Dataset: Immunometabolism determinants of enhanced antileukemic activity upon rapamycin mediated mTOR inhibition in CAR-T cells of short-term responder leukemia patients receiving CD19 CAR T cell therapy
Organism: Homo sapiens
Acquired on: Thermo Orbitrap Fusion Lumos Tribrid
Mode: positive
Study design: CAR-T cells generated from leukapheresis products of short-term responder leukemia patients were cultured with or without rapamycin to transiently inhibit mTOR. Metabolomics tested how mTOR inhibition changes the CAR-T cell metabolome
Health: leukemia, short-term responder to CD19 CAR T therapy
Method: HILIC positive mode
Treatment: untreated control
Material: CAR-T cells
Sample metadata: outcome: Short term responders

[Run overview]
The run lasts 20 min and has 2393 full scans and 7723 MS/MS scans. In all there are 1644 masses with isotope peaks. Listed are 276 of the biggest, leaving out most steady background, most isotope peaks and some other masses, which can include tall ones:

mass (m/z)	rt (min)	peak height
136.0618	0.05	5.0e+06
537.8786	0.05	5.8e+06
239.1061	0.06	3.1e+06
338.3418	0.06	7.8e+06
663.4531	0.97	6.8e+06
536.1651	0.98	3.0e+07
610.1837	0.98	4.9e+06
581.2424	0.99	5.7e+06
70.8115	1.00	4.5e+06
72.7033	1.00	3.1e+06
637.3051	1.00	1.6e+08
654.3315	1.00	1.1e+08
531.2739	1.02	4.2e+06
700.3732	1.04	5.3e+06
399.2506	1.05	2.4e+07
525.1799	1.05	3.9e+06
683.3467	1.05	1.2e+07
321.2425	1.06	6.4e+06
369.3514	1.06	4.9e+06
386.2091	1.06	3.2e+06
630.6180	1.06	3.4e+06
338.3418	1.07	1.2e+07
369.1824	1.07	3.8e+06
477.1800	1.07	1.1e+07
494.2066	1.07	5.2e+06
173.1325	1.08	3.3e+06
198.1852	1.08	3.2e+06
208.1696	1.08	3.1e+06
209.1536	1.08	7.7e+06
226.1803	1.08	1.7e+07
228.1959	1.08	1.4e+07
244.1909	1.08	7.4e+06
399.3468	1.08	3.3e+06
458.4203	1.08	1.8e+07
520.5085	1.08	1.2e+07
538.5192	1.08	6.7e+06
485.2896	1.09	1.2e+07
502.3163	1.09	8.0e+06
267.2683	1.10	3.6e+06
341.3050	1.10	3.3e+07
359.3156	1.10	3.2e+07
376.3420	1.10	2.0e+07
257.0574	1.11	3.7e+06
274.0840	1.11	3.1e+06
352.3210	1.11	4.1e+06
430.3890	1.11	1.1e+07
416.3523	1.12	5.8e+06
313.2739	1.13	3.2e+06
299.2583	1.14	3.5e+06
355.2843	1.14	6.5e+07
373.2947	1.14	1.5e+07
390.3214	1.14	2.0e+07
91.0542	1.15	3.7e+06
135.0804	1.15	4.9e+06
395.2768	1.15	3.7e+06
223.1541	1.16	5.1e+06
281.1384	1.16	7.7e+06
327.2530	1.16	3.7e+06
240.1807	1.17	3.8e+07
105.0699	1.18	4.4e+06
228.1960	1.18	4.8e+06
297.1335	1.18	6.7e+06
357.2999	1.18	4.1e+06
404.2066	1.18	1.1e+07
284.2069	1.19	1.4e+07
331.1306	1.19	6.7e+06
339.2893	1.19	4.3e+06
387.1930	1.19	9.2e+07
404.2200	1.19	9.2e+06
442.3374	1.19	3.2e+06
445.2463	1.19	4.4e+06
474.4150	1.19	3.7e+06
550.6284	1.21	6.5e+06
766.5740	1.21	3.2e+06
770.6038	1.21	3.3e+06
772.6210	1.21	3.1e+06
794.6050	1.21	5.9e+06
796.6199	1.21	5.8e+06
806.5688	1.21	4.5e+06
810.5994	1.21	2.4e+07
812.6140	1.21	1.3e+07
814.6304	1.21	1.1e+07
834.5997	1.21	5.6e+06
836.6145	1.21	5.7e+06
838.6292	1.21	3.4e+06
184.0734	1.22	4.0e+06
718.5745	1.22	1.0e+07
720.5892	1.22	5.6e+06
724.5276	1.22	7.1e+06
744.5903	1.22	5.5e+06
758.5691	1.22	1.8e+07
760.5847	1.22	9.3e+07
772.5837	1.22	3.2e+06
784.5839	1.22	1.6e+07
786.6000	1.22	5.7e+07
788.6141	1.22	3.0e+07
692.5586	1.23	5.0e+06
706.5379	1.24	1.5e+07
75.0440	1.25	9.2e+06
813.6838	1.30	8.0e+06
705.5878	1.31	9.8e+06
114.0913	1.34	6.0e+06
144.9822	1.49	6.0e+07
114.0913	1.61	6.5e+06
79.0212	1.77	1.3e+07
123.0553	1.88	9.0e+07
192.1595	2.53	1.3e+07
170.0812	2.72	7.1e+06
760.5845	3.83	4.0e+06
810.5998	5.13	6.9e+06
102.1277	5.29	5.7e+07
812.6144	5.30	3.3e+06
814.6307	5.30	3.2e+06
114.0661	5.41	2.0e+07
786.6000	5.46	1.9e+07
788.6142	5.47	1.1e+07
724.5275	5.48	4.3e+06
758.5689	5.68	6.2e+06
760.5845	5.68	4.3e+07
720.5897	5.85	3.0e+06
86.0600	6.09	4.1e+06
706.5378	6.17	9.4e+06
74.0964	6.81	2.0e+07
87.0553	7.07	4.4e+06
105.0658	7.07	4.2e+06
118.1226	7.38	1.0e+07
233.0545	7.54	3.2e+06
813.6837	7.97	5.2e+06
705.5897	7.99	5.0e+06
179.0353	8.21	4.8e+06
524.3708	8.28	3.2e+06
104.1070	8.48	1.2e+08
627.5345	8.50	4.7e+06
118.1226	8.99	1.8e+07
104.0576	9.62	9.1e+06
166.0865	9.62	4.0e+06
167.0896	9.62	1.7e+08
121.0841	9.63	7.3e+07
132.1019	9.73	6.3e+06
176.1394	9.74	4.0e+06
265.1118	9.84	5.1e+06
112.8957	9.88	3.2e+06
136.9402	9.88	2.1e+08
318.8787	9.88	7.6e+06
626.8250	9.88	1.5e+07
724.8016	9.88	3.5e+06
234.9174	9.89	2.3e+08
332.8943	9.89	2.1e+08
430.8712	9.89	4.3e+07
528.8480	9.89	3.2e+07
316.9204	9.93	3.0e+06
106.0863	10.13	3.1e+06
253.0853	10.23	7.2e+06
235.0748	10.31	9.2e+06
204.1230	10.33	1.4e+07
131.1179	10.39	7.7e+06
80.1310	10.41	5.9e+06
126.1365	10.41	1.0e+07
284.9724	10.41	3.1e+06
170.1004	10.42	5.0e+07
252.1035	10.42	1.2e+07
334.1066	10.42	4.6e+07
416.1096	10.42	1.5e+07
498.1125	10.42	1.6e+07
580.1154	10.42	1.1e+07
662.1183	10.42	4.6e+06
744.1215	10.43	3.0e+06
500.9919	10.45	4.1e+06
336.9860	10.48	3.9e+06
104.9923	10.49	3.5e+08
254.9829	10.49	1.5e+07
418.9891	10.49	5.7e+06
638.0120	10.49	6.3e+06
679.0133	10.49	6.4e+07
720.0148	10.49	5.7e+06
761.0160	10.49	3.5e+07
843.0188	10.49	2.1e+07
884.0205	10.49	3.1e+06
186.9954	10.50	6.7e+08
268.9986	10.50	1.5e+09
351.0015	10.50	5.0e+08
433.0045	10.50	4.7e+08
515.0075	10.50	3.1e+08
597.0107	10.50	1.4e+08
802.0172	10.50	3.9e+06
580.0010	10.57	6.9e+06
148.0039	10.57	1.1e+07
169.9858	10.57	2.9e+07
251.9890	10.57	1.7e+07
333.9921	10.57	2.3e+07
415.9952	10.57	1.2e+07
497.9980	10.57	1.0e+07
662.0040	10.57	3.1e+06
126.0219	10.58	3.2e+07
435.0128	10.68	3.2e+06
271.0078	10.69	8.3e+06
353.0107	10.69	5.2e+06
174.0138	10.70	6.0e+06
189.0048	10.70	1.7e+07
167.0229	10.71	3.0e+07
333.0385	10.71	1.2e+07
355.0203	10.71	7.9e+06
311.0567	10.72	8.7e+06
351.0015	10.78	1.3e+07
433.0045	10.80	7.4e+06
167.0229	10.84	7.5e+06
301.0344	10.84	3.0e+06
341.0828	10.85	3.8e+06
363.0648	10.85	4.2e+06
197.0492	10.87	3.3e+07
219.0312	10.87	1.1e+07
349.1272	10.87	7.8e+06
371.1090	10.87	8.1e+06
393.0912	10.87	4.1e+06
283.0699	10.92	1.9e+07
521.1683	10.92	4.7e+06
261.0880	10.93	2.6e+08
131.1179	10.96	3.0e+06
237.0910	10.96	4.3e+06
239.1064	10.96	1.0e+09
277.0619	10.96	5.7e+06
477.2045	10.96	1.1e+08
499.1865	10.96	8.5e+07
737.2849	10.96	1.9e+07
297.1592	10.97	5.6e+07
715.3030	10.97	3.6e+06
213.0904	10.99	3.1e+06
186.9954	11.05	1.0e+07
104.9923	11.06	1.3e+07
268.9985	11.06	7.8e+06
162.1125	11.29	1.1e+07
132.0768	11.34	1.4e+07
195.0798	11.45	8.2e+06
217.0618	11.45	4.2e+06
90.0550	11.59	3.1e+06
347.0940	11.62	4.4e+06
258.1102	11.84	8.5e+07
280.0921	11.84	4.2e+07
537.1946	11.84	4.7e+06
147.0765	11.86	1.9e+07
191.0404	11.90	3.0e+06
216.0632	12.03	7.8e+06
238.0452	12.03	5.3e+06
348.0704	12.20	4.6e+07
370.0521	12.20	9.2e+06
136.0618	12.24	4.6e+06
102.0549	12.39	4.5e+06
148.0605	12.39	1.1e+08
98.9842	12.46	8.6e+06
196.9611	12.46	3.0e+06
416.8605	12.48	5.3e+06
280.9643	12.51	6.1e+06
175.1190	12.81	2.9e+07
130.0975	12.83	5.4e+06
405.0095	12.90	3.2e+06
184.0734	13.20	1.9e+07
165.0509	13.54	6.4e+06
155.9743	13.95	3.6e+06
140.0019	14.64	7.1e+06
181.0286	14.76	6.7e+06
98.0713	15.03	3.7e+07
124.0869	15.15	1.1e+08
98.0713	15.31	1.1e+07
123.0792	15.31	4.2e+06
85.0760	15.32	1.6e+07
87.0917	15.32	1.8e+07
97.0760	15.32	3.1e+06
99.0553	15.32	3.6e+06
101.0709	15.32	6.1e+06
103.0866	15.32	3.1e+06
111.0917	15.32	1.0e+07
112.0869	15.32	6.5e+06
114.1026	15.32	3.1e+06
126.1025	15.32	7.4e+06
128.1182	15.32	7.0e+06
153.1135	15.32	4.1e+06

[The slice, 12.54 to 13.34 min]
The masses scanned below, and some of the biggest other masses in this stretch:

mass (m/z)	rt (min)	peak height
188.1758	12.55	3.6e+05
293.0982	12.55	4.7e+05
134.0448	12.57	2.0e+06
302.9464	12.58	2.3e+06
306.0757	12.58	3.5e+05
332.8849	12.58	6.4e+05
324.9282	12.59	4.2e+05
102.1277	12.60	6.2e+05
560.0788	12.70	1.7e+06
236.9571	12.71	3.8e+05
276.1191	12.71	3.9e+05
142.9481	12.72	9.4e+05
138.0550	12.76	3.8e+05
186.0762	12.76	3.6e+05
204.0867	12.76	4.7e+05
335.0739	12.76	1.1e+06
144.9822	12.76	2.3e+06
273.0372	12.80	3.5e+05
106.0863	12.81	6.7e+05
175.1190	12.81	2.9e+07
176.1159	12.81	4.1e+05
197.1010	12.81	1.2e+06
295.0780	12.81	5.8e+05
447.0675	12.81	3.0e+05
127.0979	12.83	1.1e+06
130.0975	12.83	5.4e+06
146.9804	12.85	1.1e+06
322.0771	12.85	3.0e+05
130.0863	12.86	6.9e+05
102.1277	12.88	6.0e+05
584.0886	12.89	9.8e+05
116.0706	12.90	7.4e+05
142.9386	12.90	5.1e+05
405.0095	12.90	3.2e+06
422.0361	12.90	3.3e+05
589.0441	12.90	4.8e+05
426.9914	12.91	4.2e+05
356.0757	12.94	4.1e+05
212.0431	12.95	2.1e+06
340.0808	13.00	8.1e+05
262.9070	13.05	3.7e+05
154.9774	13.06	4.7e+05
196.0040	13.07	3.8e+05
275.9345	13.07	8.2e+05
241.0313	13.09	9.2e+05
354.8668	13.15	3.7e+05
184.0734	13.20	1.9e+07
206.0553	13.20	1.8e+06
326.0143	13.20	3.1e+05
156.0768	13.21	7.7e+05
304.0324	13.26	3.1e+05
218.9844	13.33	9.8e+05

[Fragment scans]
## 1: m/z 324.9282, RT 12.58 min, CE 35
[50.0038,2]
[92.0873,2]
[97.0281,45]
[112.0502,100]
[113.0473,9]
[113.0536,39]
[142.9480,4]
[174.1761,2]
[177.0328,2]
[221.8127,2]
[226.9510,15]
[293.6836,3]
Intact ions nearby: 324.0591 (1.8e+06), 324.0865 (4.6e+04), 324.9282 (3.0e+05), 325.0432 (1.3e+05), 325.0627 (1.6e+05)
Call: Precursor loses H3PO4 to 226.9510. Small ions: 112.0502 C4H6N3O+, 97.0281 C5H5O2+.

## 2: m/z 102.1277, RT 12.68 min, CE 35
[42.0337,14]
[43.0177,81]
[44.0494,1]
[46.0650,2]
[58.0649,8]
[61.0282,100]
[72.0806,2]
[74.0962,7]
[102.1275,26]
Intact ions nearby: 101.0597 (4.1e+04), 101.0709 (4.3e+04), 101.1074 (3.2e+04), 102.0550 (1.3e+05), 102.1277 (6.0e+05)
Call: The ion is C6H16N+. Some main peaks are unassigned, so the spectrum may be mixed.

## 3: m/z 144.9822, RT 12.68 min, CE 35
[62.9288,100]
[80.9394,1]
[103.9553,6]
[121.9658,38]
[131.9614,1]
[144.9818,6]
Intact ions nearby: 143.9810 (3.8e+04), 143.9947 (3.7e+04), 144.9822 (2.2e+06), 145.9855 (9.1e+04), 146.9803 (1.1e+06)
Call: Reads as inorganic or metal-containing ion. Estimated probability 0.80.

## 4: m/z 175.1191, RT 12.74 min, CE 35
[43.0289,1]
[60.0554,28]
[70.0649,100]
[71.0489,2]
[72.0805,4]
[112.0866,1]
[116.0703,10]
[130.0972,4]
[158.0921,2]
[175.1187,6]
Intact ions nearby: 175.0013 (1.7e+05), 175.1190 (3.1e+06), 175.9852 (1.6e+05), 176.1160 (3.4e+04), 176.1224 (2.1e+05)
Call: C6H14N4O2, seen as [M+H]+. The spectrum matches Arginine, N=C(N)NCCCC(N)C(=O)O (MSI level 2).
Peak formulas, by exact mass: 70.0649 C4H8N+ loss of C2H7N3O2 | 71.0489 C4H7O+ loss of C2H8N4O | 72.0805 C4H10N+ loss of C2H5N3O2 | 112.0866 C5H10N3+ loss of CH5NO2 | 116.0703 C5H10NO2+ loss of CH5N3 | 130.0972 C5H12N3O+ loss of CH3NO | 175.1187 C6H15N4O2+ (precursor)

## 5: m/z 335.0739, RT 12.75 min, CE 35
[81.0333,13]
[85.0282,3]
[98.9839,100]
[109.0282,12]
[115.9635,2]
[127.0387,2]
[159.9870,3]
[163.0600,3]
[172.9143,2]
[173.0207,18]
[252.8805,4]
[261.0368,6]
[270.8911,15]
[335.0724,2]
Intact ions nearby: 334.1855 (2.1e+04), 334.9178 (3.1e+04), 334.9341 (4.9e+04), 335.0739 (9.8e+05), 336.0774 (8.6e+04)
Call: C9H20O11P+; most likely C9H19O11P as [M+H]+. No structure assigned. Estimated probability 0.98.
Ranked candidates for C9H19O11P [M+H]+: Glycerylphosphoinositol, O=P(O)(OCC(O)CO)OC1C(O)C(O)C(O)C(O)C1O 0.39 | O=P(O)(OCC(O)CO)OC1OC(CO)C(O)C(O)C1O 0.04 | O=P(O)(OC(CO)CO)OC1C(O)C(O)C(O)C(O)C1O (in silico) 0.03 | something else 0.54
Peak formulas, by exact mass: 81.0333 C5H5O+ | 98.9839 H4O4P+ | 109.0282 C6H5O2+ | 173.0207 C3H10O6P+ loss of C6H10O5 | 261.0368 C6H14O9P+ loss of C3H6O2 | 335.0724 C9H20O11P+ (precursor)

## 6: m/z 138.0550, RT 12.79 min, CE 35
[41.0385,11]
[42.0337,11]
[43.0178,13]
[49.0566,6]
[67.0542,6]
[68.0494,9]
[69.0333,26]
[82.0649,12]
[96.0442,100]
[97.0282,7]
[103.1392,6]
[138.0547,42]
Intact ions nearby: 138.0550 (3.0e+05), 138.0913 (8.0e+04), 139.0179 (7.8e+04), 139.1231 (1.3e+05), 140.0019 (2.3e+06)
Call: The ion is C7H8NO2+. Estimated probability 1.00.
Peak formulas, by exact mass: 41.0385 C3H5+ loss of C4H3NO2 | 42.0337 C2H4N+ loss of C5H4O2 | 43.0178 C2H3O+ loss of C5H5NO | 67.0542 C5H7+ loss of C2HNO2 | 68.0494 C4H6N+ loss of C3H2O2 | 69.0333 C4H5O+ loss of C3H3NO | 82.0649 C5H8N+ loss of C2O2 | 96.0442 C5H6NO+ loss of C2H2O | 97.0282 C5H5O2+ loss of C2H3N | 138.0547 C7H8NO2+ (precursor)

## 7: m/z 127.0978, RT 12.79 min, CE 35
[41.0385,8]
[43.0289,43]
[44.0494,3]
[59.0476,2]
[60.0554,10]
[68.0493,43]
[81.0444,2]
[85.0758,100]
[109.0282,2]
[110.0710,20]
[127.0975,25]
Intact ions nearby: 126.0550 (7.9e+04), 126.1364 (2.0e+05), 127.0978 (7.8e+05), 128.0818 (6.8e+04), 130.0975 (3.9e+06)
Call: C5H11N4+; most likely C5H10N4 as [M+H]+. No structure assigned. Estimated probability 0.98.
Ranked candidates for C5H10N4 [M+H]+: 2-(3-cyanopropyl)guanidine, N#CCCCN=C(N)N 0.50 | CC1CC=NN1C(=N)N (in silico) 0.03 | something else 0.47
Peak formulas, by exact mass: 41.0385 C3H5+ loss of C2H6N4 | 68.0493 C4H6N+ loss of CH5N3 | 85.0758 C4H9N2+ loss of CH2N2 | 110.0710 C5H8N3+ loss of NH3 | 127.0975 C5H11N4+ (precursor)

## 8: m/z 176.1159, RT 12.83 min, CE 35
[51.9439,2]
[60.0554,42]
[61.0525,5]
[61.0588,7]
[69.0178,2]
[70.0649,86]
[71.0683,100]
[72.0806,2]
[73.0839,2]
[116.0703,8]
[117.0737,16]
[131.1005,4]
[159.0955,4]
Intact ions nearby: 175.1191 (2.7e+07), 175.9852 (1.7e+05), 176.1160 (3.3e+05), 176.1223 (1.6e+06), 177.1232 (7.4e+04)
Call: Small ions: 116.0703 C5H10NO2+, 70.0649 C4H8N+. Often a marker: 70.0649 (proline immonium); isomers are possible. The spectrum may be mixed.

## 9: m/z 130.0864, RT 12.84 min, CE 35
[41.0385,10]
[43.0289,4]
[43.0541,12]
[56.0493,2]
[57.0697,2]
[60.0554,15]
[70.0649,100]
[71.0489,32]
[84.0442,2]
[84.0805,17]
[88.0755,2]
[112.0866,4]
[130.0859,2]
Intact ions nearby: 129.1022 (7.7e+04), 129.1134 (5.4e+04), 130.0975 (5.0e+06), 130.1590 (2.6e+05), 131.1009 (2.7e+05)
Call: C6H12NO2+; most likely C6H11NO2 as [M+H]+. No structure assigned. Estimated probability 0.84. The spectrum may be mixed.
Peak formulas, by exact mass: 41.0385 C3H5+ loss of C3H7NO2 | 43.0541 C3H7+ loss of C3H5NO2 | 70.0649 C4H8N+ loss of C2H4O2 | 71.0489 C4H7O+ loss of C2H5NO | 84.0805 C5H10N+ loss of CH2O2 | 130.0859 C6H12NO2+ (precursor)

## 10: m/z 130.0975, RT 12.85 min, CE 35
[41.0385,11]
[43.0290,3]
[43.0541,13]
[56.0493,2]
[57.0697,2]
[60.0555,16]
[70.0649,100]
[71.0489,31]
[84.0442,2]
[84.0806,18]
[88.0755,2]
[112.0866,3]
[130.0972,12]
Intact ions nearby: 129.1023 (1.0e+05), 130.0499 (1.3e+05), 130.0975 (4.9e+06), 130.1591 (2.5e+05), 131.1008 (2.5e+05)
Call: The ion is C5H12N3O+. Possibly formed in the source. Estimated probability 1.00.
Peak formulas, by exact mass: 41.0385 C3H5+ loss of C2H7N3O | 43.0541 C3H7+ loss of C2H5N3O | 70.0649 C4H8N+ loss of CH4N2O | 71.0489 C4H7O+ loss of CH5N3 | 130.0972 C5H12N3O+ (precursor)

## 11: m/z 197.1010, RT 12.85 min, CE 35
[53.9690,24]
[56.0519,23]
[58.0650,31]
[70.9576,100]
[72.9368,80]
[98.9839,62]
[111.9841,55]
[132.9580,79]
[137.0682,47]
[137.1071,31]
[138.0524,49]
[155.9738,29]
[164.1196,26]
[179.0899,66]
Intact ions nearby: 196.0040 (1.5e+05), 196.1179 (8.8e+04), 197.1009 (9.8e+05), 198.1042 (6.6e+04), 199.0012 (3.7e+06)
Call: Elutes with scan 4, and the two masses fit one molecule, C6H14N4O2, as [M+H]+ there and [M+Na]+ here. The ion is then C6H14N4NaO2+.

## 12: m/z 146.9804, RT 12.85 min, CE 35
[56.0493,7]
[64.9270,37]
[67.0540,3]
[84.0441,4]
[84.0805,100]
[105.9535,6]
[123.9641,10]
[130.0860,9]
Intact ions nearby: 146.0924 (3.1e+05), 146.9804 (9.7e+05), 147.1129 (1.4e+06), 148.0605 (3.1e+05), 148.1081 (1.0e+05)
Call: Reads as inorganic or metal-containing ion. A better scan would help confirm this. Estimated probability 0.78. The spectrum may be mixed.

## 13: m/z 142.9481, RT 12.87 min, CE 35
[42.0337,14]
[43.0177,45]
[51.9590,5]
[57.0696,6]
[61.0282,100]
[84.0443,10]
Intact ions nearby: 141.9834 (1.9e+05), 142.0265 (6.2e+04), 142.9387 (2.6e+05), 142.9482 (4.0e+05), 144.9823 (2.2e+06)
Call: Unassigned.

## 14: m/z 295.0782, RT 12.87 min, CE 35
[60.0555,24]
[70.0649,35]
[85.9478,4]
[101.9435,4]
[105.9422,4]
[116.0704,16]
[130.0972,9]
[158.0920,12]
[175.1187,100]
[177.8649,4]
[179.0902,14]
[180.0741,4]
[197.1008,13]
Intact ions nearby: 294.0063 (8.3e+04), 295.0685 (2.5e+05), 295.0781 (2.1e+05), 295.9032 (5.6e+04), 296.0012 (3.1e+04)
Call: Small ions: 158.0920 C6H12N3O2+, 130.0972 C5H12N3O+, 116.0704 C5H10NO2+, 70.0649 C4H8N+. Often a marker: 70.0649 (proline immonium); isomers are possible. The spectrum may be mixed.

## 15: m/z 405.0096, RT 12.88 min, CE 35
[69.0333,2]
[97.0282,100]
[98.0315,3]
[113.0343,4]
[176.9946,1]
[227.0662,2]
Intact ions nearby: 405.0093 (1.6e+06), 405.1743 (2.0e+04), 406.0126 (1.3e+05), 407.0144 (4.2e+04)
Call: Level 2: Uridine 5'-diphosphate | C9H14N2O12P2 | [M+H]+ | O=c1ccn(C2OC(COP(=O)(O)OP(=O)(O)O)C(O)C2O)c(=O)[nH]1 Regioisomers cannot be ruled out by MS2.
Peak formulas, by exact mass: 69.0333 C4H5O+ | 97.0282 C5H5O2+ | 113.0343 C4H5N2O2+ | 176.9946 C5H6O5P+

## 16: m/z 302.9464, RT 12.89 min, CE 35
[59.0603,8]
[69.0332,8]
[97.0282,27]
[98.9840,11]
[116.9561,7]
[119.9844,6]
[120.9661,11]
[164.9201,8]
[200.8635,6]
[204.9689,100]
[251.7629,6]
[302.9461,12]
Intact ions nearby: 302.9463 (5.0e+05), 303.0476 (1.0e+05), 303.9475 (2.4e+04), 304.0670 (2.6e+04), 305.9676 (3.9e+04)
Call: Reads as inorganic or metal-containing ion. Estimated probability 0.80.

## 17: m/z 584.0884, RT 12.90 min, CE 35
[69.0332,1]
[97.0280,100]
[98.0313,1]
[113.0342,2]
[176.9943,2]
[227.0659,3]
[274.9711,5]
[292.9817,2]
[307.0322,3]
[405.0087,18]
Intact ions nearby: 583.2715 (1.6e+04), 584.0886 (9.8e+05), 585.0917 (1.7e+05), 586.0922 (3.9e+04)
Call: Neutral formula C15H24N2O17P2 ([M+NH4]+); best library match Uridine diphosphate glucose, SMILES O=c1nc(O)ccn1C1OC(COP(=O)(O)OP(=O)(O)OC2OC(CO)C(O)C(O)C2O)C(O)C1O. Isomers are not excluded.
Peak formulas, by exact mass: 97.0280 C5H5O2+ | 113.0342 C4H5N2O2+ | 176.9943 C5H6O5P+ | 227.0659 C9H11N2O5+ | 274.9711 C5H9O9P2+ | 292.9817 C5H11O10P2+ | 307.0322 C9H12N2O8P+ | 405.0087 C9H15N2O12P2+ loss of C6H13NO5

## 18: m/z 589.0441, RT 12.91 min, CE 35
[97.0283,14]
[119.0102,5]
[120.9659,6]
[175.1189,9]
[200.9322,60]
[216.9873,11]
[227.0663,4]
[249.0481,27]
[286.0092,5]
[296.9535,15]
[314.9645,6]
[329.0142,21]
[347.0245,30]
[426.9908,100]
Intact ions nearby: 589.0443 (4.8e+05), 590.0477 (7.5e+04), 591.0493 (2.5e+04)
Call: Comes out with scan 17, and together they fit one molecule, C15H24N2O17P2, as [M+NH4]+ there and [M+Na]+ here. C15H24N2O17P2, seen as [M+Na]+. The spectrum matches Uridine diphosphate glucose, O=c1nc(O)ccn1C1OC(COP(=O)(O)OP(=O)(O)OC2OC(CO)C(O)C(O)C2O)C(O)C1O (MSI level 2). Stereochemistry is not determined.
Peak formulas, by exact mass: 97.0283 C5H5O2+ | 119.0102 C5H4NaO2+ | 216.9873 C5H7NaO6P+ | 426.9908 C9H14N2NaO12P2+ loss of C6H10O5

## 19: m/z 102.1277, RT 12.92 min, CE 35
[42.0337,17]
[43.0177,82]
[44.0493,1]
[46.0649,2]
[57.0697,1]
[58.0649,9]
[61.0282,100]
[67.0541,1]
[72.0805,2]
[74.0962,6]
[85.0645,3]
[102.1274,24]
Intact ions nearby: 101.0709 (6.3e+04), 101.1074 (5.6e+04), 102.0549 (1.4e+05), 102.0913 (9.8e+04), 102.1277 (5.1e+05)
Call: The ion is C6H16N+. Possibly formed in the source. Some main peaks are unassigned, so the spectrum may be mixed.

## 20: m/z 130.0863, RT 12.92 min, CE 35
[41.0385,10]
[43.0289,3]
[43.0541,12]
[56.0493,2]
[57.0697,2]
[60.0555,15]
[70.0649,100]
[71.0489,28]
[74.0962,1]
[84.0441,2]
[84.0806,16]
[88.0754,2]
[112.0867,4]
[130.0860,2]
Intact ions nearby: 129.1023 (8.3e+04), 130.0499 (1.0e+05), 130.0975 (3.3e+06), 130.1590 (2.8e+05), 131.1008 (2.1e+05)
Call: C6H12NO2+; most likely C6H11NO2 as [M+H]+. No structure assigned. Estimated probability 0.83. The spectrum may be mixed.
Peak formulas, by exact mass: 41.0385 C3H5+ loss of C3H7NO2 | 43.0541 C3H7+ loss of C3H5NO2 | 70.0649 C4H8N+ loss of C2H4O2 | 71.0489 C4H7O+ loss of C2H5NO | 84.0806 C5H10N+ loss of CH2O2 | 130.0860 C6H12NO2+ (precursor)

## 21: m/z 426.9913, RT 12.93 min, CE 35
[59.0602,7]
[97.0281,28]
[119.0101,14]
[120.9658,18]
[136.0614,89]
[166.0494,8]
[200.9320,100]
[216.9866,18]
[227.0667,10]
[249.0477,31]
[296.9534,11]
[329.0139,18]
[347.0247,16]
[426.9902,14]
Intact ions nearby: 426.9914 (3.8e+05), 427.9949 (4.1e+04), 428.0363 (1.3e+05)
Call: Appears at about the same time as scan 15, and together they fit one molecule, C9H14N2O12P2, as [M+H]+ there and [M+Na]+ here. The ion is then C9H14N2NaO12P2+.

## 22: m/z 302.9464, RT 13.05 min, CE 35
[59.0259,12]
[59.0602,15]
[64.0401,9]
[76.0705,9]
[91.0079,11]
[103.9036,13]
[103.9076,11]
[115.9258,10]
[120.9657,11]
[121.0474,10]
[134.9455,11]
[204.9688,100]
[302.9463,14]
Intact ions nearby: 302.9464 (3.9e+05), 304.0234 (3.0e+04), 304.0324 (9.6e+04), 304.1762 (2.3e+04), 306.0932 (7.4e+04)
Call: Likely salt cluster ion: C3H7O10PNa3+. Estimated probability 0.94.

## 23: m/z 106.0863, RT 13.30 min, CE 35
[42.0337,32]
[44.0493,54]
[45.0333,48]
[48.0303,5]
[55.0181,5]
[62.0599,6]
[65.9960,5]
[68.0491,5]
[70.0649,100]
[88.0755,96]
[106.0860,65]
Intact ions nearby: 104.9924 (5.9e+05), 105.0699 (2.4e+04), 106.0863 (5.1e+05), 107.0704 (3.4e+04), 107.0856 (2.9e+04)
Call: C4H11NO2, seen as [M+H]+. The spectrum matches Diethanolamine, OCCNCCO (MSI level 2).
Peak formulas, by exact mass: 42.0337 C2H4N+ | 44.0493 C2H6N+ loss of C2H6O2 | 45.0333 C2H5O+ loss of C2H7NO | 62.0599 C2H8NO+ loss of C2H4O | 70.0649 C4H8N+ loss of 2 H2O | 88.0755 C4H10NO+ loss of H2O | 106.0860 C4H12NO2+ (precursor)

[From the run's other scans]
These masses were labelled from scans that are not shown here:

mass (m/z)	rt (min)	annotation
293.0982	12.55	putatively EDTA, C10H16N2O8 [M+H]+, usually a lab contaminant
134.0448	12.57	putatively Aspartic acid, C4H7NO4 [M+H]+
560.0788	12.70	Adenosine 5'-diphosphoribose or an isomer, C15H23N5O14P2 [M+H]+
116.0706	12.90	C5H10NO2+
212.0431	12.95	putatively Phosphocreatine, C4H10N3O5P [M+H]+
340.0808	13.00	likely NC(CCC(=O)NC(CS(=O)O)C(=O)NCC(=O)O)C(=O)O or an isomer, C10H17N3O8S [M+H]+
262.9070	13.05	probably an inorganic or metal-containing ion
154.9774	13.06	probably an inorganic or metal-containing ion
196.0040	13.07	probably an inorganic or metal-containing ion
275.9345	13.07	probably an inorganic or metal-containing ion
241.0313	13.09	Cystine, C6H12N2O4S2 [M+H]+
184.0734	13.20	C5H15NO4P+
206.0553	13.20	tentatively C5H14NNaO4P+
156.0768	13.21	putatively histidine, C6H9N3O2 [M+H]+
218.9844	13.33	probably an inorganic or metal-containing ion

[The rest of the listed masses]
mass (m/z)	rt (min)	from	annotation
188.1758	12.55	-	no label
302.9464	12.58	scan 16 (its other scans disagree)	probably an inorganic or metal-containing ion
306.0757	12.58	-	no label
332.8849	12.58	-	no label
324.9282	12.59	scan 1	no label
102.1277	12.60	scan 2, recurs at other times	probably C6H16N+ (the spectrum may be mixed) (perhaps background, or a peak's tail)
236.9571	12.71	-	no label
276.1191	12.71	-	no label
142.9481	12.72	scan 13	no label
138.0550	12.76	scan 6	C7H8NO2+
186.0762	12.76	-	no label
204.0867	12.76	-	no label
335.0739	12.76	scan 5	probably C9H19O11P [M+H]+
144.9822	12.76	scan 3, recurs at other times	probably an inorganic or metal-containing ion (perhaps background, or a peak's tail)
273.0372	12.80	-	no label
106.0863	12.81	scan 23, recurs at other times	putatively Diethanolamine, C4H11NO2 [M+H]+, usually a lab contaminant (perhaps background, or a peak's tail)
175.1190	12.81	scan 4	putatively Arginine, C6H14N4O2 [M+H]+
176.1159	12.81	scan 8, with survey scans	probably an isotope peak of 175.1190
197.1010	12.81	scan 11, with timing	probably [M+Na]+ of the molecule that gives 175.1190 (putatively Arginine)
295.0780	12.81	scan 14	no label
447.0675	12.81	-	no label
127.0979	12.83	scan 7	probably C5H10N4 [M+H]+
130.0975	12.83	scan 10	C5H12N3O+
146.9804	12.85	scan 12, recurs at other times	probably an inorganic or metal-containing ion (perhaps background, or a peak's tail)
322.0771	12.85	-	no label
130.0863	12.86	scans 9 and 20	probably C6H11NO2 [M+H]+ (the spectrum may be mixed)
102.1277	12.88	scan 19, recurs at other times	probably C6H16N+ (the spectrum may be mixed) (perhaps background, or a peak's tail)
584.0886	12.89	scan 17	putatively Uridine diphosphate glucose or an isomer, C15H24N2O17P2 [M+NH4]+
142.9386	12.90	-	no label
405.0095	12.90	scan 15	putatively Uridine 5'-diphosphate, C9H14N2O12P2 [M+H]+
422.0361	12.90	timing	probably [M+NH4]+ of the molecule that gives 405.0095 (putatively Uridine 5'-diphosphate)
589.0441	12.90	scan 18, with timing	probably [M+Na]+ of the molecule that gives 584.0886 (putatively Uridine diphosphate glucose or an isomer)
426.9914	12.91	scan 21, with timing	probably [M+Na]+ of the molecule that gives 405.0095 (putatively Uridine 5'-diphosphate)
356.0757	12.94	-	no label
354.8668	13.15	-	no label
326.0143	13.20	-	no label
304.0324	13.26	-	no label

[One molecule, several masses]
- At 12.81 min, 2 masses probably come from one molecule, putatively Arginine (C6H14N4O2): 175.1190 [M+H]+ and 197.1010 [M+Na]+.
- At 12.89 min, 2 masses probably come from one molecule, putatively Uridine diphosphate glucose or an isomer (C15H24N2O17P2): 584.0886 [M+NH4]+ and 589.0441 [M+Na]+.
- At 12.90 min, 3 masses probably come from one molecule, putatively Uridine 5'-diphosphate (C9H14N2O12P2): 405.0095 [M+H]+, 426.9914 [M+Na]+ and 422.0361 [M+NH4]+.